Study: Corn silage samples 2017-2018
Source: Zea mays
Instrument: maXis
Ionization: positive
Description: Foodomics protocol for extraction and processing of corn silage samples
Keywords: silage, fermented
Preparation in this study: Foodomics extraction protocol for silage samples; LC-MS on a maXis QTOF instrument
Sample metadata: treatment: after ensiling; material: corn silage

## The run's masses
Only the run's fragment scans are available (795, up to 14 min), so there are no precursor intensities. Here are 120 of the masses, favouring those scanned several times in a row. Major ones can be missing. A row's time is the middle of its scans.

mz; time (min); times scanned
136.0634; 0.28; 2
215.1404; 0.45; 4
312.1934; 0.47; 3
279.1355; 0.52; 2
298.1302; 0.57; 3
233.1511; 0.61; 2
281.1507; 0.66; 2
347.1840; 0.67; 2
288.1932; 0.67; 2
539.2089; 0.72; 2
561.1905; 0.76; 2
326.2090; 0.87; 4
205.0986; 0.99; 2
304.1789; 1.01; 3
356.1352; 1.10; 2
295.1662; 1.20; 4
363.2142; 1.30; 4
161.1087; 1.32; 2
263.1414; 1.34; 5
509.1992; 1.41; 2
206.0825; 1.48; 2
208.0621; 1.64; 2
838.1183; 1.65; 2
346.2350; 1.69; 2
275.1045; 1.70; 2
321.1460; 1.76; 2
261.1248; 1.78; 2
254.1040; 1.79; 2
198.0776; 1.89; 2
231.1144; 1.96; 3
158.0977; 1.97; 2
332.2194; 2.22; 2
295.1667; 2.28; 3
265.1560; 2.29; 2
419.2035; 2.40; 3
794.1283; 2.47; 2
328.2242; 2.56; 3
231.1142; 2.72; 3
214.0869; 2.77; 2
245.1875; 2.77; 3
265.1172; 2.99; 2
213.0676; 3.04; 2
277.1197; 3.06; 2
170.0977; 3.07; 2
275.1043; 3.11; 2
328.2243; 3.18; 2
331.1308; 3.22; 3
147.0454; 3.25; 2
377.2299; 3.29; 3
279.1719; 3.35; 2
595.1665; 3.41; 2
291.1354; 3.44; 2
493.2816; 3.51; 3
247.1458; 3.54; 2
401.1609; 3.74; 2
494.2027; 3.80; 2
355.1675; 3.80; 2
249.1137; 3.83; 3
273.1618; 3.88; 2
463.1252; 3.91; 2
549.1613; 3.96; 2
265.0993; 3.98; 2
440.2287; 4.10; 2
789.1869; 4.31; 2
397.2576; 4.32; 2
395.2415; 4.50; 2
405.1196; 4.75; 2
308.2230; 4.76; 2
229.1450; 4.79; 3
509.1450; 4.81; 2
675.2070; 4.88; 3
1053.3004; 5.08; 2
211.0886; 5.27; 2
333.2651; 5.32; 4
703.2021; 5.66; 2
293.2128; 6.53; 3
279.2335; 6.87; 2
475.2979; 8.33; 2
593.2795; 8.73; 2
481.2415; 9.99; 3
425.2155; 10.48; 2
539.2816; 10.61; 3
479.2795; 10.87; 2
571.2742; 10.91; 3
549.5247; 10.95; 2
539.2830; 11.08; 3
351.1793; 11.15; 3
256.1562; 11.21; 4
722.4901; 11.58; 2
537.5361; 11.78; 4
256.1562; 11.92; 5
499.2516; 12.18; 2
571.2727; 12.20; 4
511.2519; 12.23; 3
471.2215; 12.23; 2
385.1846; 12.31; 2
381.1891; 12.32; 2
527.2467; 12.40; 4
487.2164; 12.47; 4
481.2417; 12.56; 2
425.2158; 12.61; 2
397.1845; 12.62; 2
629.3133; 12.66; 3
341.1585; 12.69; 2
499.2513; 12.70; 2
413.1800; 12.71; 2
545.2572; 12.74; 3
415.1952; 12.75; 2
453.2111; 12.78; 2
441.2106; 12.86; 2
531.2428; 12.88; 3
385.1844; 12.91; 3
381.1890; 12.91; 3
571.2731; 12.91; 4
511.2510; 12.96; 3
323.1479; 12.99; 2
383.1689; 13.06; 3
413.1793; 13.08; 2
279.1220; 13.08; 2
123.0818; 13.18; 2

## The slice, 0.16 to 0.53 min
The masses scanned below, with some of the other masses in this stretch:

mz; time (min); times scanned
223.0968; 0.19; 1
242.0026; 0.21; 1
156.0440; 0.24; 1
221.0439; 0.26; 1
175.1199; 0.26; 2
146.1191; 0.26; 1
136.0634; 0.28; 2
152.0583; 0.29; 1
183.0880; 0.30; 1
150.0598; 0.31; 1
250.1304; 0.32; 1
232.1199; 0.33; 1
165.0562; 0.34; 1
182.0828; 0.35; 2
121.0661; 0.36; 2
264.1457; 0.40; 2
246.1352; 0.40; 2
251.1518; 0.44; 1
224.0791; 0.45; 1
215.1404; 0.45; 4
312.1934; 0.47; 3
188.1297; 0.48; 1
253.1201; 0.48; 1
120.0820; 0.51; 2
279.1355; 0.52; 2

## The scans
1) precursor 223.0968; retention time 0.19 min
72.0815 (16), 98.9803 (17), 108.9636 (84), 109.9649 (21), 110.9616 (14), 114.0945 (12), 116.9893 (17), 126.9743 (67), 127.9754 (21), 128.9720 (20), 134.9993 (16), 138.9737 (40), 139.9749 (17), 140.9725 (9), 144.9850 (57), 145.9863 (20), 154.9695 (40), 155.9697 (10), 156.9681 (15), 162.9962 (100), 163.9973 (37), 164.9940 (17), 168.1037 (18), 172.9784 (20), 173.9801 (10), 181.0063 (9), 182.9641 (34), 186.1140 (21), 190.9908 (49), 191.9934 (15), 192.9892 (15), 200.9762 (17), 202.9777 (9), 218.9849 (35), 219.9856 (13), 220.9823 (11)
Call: Low-mass fragments fit 72.0815 C4H10N+. Formula: undetermined. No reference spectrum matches.

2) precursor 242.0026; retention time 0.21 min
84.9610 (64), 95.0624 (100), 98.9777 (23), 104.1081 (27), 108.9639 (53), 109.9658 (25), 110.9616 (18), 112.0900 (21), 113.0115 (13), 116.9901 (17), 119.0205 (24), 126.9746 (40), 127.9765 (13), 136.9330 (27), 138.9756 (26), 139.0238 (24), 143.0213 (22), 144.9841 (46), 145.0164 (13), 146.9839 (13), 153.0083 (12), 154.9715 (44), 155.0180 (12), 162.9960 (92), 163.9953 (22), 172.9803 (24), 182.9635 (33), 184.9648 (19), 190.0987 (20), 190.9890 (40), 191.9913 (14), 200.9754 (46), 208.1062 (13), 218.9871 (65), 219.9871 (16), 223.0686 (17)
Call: Formula: undetermined. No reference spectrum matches.

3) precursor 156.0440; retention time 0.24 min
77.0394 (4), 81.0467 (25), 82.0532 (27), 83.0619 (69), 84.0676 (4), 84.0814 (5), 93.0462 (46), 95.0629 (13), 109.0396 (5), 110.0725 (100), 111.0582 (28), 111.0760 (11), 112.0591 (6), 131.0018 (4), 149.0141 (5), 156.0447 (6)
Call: Low-mass fragments fit 81.0467 C4H5N2+. Formula: undetermined. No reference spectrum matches.

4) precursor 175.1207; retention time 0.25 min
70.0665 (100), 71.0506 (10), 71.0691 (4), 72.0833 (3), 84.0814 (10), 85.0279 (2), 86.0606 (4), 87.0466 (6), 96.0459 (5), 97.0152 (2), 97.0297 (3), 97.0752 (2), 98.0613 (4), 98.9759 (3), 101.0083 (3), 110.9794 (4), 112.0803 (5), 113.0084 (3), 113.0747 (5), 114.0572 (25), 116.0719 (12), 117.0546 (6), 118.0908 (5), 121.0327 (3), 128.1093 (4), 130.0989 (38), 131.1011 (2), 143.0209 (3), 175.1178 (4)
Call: [M+H]+ of C6H14N4O2, probably Arginine, NC(N)=NCCCC(N)C(=O)O. Likely class: Carboxylic acids and derivatives.
Annotated peaks: 70.0665 C4H8N+ loss of C2H7N3O2; 71.0506 C4H7O+ loss of C2H8N4O; 84.0814 C5H10N+ loss of CH5N3O2; 96.0459 C5H6NO+; 98.0613 C5H8NO+ loss of CH7N3O; 114.0572 C5H8NO2+ loss of CH7N3; 116.0719 C5H10NO2+ from *CCCC(N)C(=O)O; 130.0989 C5H12N3O+ loss of CH3NO
Structure candidates for C6H14N4O2 [M+H]+, most likely first: 80% Arginine, NC(N)=NCCCC(N)C(=O)O; 20% other

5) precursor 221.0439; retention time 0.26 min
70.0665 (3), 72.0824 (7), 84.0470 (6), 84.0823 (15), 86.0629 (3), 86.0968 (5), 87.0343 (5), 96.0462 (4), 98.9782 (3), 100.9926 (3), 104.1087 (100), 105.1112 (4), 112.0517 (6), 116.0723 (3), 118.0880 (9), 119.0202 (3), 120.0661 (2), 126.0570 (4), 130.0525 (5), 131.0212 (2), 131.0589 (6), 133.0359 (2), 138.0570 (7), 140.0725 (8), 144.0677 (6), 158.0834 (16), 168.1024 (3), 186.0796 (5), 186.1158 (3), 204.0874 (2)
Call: Low-mass fragments fit 72.0824 C4H10N+. Formula: undetermined. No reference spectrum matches.

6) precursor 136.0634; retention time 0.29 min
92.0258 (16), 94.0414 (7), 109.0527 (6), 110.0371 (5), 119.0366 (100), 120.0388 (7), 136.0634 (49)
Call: [M+H]+, C5H5N5, Nc1ncnc2[nH]cnc12, Adenine [level 2]. Class: Imidazopyrimidines.
Annotated peaks: 92.0258 C4H2N3+ loss of CH4N2; 94.0414 C4H4N3+ loss of CH2N2; 109.0527 C4H5N4+ loss of HCN; 119.0366 C5H3N4+ loss of NH3; 136.0634 C5H6N5+ (precursor)

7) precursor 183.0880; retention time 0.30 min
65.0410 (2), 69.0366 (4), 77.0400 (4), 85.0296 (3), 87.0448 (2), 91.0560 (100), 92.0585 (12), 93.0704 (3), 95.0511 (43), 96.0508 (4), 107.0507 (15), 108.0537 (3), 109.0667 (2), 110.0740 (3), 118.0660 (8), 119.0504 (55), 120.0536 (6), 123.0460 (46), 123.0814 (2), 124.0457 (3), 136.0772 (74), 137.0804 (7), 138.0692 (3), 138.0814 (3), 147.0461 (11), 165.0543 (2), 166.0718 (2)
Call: Composition C6H15O6+; not identified further. Much of the strong signal is not assigned to this ion.

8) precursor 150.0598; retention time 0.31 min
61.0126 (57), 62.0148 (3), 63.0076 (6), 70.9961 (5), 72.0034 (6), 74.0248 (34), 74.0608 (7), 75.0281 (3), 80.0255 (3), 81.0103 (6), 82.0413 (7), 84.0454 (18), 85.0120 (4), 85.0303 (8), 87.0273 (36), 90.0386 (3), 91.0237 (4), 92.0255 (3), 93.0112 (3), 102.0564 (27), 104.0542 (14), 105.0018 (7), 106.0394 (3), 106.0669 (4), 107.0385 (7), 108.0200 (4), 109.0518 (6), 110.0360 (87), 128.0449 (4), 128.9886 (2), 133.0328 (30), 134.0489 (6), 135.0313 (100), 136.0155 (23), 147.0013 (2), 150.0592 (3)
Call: Composition C5H12NO2S+; not identified further. Likely class: Carboxylic acids and derivatives.
Annotated peaks: 61.0126 C2H5S+ loss of C3H7NO2; 70.9961 C3H3S+; 74.0248 C2H4NO2+ loss of C3H8S; 74.0608 C3H8NO+ loss of C2H4OS; 84.0454 C4H6NO+; 85.0303 C4H5O2+; 87.0273 C4H7S+ loss of CH5NO2; 102.0564 C4H8NO2+ loss of CH4S; 104.0542 C4H10NS+ loss of CH2O2; 105.0018 C3H5O2S+ loss of C2H7N; 133.0328 C5H9O2S+ loss of NH3; 150.0592 C5H12NO2S+ (precursor)

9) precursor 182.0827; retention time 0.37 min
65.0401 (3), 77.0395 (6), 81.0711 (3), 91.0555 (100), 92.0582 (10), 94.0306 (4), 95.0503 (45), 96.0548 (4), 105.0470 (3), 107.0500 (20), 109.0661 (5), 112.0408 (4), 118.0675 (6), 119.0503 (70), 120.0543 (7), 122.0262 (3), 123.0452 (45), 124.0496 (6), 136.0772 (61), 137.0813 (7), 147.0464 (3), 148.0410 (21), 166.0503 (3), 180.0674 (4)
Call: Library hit: Tyrosine; C9H11NO3; [M+H]+; c1cc(O)ccc1CC(N)C(=O)O. Belongs to Carboxylic acids and derivatives.
Annotated peaks: 65.0401 C5H5+ loss of C4H7NO3; 77.0395 C6H5+ phenyl; 81.0711 C6H9+ loss of C3H3NO3; 91.0555 C7H7+ benzyl/tropylium; 95.0503 C6H7O+ from *c1ccc(O)cc1; 107.0500 C7H7O+ hydroxybenzyl; 109.0661 C7H9O+ from *Cc1ccc(O)cc1; 118.0675 C8H8N+ loss of CH2O2 + H2O; 119.0503 C8H7O+ loss of CH5NO2; 123.0452 C7H7O2+ loss of C2H5NO; 136.0772 C8H10NO+ tyrosine immonium; 147.0464 C9H7O2+ loss of H2O + NH3

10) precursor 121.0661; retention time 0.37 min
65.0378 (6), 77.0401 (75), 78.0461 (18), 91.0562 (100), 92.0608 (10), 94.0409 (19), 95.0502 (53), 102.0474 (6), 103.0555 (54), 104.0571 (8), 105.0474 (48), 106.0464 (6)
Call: Composition C8H9O+; not identified further.
Annotated peaks: 65.0378 C5H5+ loss of C3H4O; 77.0401 C6H5+ loss of C2H4O; 91.0562 C7H7+ loss of CH2O; 95.0502 C6H7O+ loss of C2H2; 103.0555 C8H7+ loss of H2O

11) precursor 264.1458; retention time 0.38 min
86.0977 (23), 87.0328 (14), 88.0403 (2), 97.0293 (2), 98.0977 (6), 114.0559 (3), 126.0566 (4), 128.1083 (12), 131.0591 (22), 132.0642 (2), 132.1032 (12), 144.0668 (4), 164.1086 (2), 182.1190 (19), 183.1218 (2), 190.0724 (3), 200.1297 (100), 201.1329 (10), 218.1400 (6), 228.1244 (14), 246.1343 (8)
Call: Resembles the [M+H]+ spectrum of a known compound (CC(C)(C)C(N)C(=O)OCC(=O)C(O)C(O)C(O)CO, m/z 294.1547); the precursor differs by -CH2O. Ion C11H22NO6+, neutral C11H21NO6. The scaffold is a hypothesis.
Annotated peaks: 86.0977 C5H12N+ loss of C6H10O6; 97.0293 C5H5O2+; 98.0977 C6H12N+ loss of C5H10O6; 126.0566 C6H8NO2+; 128.1083 C7H14NO+ loss of C4H8O5; 132.1032 C6H14NO2+ loss of C5H8O4; 164.1086 C10H14NO+; 182.1190 C10H16NO2+; 200.1297 C10H18NO3+ loss of CH2O2 + H2O; 218.1400 C10H20NO4+ loss of CH2O2; 228.1244 C11H18NO4+ loss of 2 H2O; 246.1343 C11H20NO5+ loss of H2O

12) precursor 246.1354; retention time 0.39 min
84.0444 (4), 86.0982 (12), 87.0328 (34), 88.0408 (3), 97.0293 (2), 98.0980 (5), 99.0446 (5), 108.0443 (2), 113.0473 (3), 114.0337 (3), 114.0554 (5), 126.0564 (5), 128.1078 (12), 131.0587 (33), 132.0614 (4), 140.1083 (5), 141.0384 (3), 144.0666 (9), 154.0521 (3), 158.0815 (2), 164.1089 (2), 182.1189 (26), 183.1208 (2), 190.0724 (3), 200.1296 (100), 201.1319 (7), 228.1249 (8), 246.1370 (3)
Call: Comes out with scan 11, and the two masses fit one molecule, C11H21NO6, as [M+H]+ there and [M+H-H2O]+ here. So this ion is probably C11H20NO5+.
Annotated peaks: 84.0444 C4H6NO+ loss of C7H14O4; 86.0982 C5H12N+ loss of C6H8O5; 98.0980 C6H12N+ loss of C5H8O5; 99.0446 C5H7O2+ loss of C6H13NO3; 114.0554 C5H8NO2+ loss of C6H12O3; 126.0564 C6H8NO2+ loss of C5H12O3; 128.1078 C7H14NO+ loss of C4H6O4; 140.1083 C8H14NO+ loss of C3H6O4; 144.0666 C6H10NO3+ loss of C5H10O2; 182.1189 C10H16NO2+ loss of CH2O2 + H2O; 200.1296 C10H18NO3+ loss of CH2O2; 228.1249 C11H18NO4+ loss of H2O; 246.1370 C11H20NO5+ (precursor)
Structure candidates for C11H19NO5 [M+H]+, most likely first: 12% CC(C)CC(C(=O)O)N1CC(O)CC1C(=O)O; 88% other

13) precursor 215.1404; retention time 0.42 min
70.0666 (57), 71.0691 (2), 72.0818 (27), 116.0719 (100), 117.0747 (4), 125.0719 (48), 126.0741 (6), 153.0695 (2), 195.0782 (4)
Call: Ion C10H19N2O3+, likely [M+H]+ of C10H18N2O3; structure open. Likely class: Carboxylic acids and derivatives.
Annotated peaks: 70.0666 C4H8N+ loss of C6H11NO3; 72.0818 C4H10N+ loss of C6H9NO3; 116.0719 C5H10NO2+ loss of C5H9NO; 125.0719 C6H9N2O+ loss of C4H10O2

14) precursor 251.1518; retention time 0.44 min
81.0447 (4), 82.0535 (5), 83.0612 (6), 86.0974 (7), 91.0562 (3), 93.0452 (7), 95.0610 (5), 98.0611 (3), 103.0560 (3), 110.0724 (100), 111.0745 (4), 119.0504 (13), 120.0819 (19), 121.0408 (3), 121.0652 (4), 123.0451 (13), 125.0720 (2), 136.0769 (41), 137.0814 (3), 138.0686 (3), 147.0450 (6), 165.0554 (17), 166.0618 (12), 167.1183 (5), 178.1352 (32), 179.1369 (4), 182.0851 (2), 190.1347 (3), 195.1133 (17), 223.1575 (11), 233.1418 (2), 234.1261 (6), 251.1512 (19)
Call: Ion C12H19N4O2+, likely [M+H]+ of C12H18N4O2; structure open.
Annotated peaks: 83.0612 C4H7N2+ loss of C8H12N2O2; 86.0974 C5H12N+ loss of C7H7N3O2; 93.0452 C5H5N2+ loss of C7H14N2O2; 95.0610 C5H7N2+ loss of C7H12N2O2; 110.0724 C5H8N3+ loss of C7H11NO2; 119.0504 C8H7O+ loss of C4H12N4O; 120.0819 C8H10N+ loss of C4H9N3O2; 121.0652 C8H9O+ loss of C4H10N4O; 123.0451 C7H7O2+ loss of C5H12N4; 136.0769 C8H10NO+ loss of C4H9N3O; 147.0450 C9H7O2+ loss of C3H12N4; 166.0618 C7H8N3O2+ loss of C5H11N; 167.1183 C9H15N2O+ loss of C3H4N2O; 178.1352 C10H16N3+ loss of C2H3NO2; 195.1133 C10H15N2O2+ loss of C2H4N2; 223.1575 C11H19N4O+ loss of CO; 234.1261 C12H16N3O2+ loss of NH3; 251.1512 C12H19N4O2+ (precursor)
Structure candidates, most likely first: 48% Cyclo(histidyl-leucyl), CC(C)CC1NC(=O)C(Cc2cnc[nH]2)NC1=O as [M+H]+; 3% Histidinyl-Leucine, CC(C)CC(NC(=O)C(N)Cc1c[nH]cn1)C(=O)O as [M+H-H2O]+; 49% other

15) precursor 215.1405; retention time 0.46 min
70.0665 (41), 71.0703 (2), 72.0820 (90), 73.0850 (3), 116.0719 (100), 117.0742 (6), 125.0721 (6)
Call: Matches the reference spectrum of Valylproline. Formula C10H18N2O3, ion [M+H]+, structure CC(C)C(N)C(=O)N1CCCC1C(=O)O. Isomers are not excluded.
Annotated peaks: 70.0665 C4H8N+ pyrrolinium (proline/pyrrolidine immonium); 72.0820 C4H10N+ valine immonium; 116.0719 C5H10NO2+ from *N1CCCC1C(=O)O; 125.0721 C6H9N2O+ loss of C4H10O2

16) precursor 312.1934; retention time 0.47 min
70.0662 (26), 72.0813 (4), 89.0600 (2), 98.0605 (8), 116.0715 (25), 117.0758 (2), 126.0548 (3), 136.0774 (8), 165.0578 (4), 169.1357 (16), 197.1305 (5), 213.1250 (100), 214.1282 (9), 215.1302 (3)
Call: C15H25N3O4, [M+H]+: Val-pro-pro or an isomer (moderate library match). CC(C)C(N)C(=O)N1CCCC1C(=O)N1CCCC1C(=O)O. Belongs to Organic Polymers > Polypeptides.
Annotated peaks: 70.0662 C4H8N+; 72.0813 C4H10N+; 116.0715 C5H10NO2+ loss of C10H16N2O2; 169.1357 C9H17N2O+ loss of C6H9NO3; 197.1305 C10H17N2O2+ loss of C5H9NO2; 213.1250 C10H17N2O3+ loss of C5H9NO

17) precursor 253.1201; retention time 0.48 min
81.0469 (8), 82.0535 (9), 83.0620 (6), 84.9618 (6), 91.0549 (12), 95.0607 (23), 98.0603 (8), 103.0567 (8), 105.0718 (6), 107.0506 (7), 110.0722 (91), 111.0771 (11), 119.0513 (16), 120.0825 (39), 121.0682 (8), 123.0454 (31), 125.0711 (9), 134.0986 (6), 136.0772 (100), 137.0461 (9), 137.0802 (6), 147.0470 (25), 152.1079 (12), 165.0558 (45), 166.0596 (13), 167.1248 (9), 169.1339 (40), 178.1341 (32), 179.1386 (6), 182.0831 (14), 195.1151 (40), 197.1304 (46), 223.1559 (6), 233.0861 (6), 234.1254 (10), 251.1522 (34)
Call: Best ion formula, uncertain: C12H17N2O4+. This spectrum alone may not be enough to confirm it.
Annotated peaks: 83.0620 C4H7N2+ loss of C8H10O4; 91.0549 C7H7+ loss of C5H10N2O4; 95.0607 C5H7N2+ loss of C7H10O4; 98.0603 C5H8NO+ loss of C7H9NO3; 105.0718 C8H9+ loss of C4H8N2O4; 107.0506 C7H7O+ loss of C5H10N2O3; 119.0513 C8H7O+ loss of C4H10N2O3; 120.0825 C8H10N+ loss of C4H7NO4; 123.0454 C7H7O2+ loss of C5H10N2O2; 125.0711 C6H9N2O+ loss of C6H8O3; 134.0986 C9H12N+ loss of C3H5NO4; 136.0772 C8H10NO+ loss of C4H7NO3; 152.1079 C9H14NO+ loss of C3H3NO3; 165.0558 C9H9O3+ loss of C3H8N2O; 169.1339 C9H17N2O+ loss of C3O3; 182.0831 C9H12NO3+ loss of C3H5NO; 195.1151 C10H15N2O2+ loss of C2H2O2; 197.1304 C10H17N2O2+ loss of C2O2
Structure candidates for C12H16N2O4 [M+H]+, most likely first: 40% Ser-phe, NC(CO)C(=O)NC(Cc1ccccc1)C(=O)O; 60% other

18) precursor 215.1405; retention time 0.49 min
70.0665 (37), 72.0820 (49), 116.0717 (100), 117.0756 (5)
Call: C10H18N2O3, seen as [M+H]+. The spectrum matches Valylproline, CC(C)C(N)C(=O)N1CCCC1C(=O)O (MSI level 2).
Annotated peaks: 70.0665 C4H8N+ pyrrolinium (proline/pyrrolidine immonium); 72.0820 C4H10N+ valine immonium; 116.0717 C5H10NO2+ from *N1CCCC1C(=O)O

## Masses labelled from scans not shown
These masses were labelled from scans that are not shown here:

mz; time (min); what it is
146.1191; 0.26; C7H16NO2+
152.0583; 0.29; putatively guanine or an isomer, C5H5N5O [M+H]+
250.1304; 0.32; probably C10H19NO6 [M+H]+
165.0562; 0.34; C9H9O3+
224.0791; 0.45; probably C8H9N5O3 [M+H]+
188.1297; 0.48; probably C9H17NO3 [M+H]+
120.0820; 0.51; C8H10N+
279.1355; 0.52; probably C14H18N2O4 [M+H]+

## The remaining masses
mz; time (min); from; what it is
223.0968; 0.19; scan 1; unlabelled
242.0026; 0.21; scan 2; unlabelled
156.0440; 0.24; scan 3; unlabelled
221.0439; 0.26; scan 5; unlabelled
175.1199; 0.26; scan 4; likely Arginine, C6H14N4O2 [M+H]+
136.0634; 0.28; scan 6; putatively Adenine, C5H5N5 [M+H]+
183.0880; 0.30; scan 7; probably C6H15O6+ (the spectrum may be mixed)
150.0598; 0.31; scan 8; C5H12NO2S+
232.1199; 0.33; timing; probably [M+H-H2O]+ of the molecule that gives 250.1304 (C10H19NO6)
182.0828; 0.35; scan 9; putatively Tyrosine, C9H11NO3 [M+H]+
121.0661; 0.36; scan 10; C8H9O+
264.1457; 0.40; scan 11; probably C11H21NO6 [M+H]+
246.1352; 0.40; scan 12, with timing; probably [M+H-H2O]+ of the molecule that gives 264.1457 (C11H21NO6)
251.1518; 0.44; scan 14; probably C12H18N4O2 [M+H]+
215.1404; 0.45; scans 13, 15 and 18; putatively Valylproline, C10H18N2O3 [M+H]+
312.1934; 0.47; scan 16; tentatively Val-pro-pro or an isomer, C15H25N3O4 [M+H]+
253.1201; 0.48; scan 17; tentatively C12H17N2O4+

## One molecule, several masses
- At 0.32 min, 2 masses probably come from one molecule, C10H19NO6: 250.1304 [M+H]+ and 232.1199 [M+H-H2O]+.
- At 0.40 min, 2 masses probably come from one molecule, C11H21NO6: 264.1457 [M+H]+ and 246.1352 [M+H-H2O]+.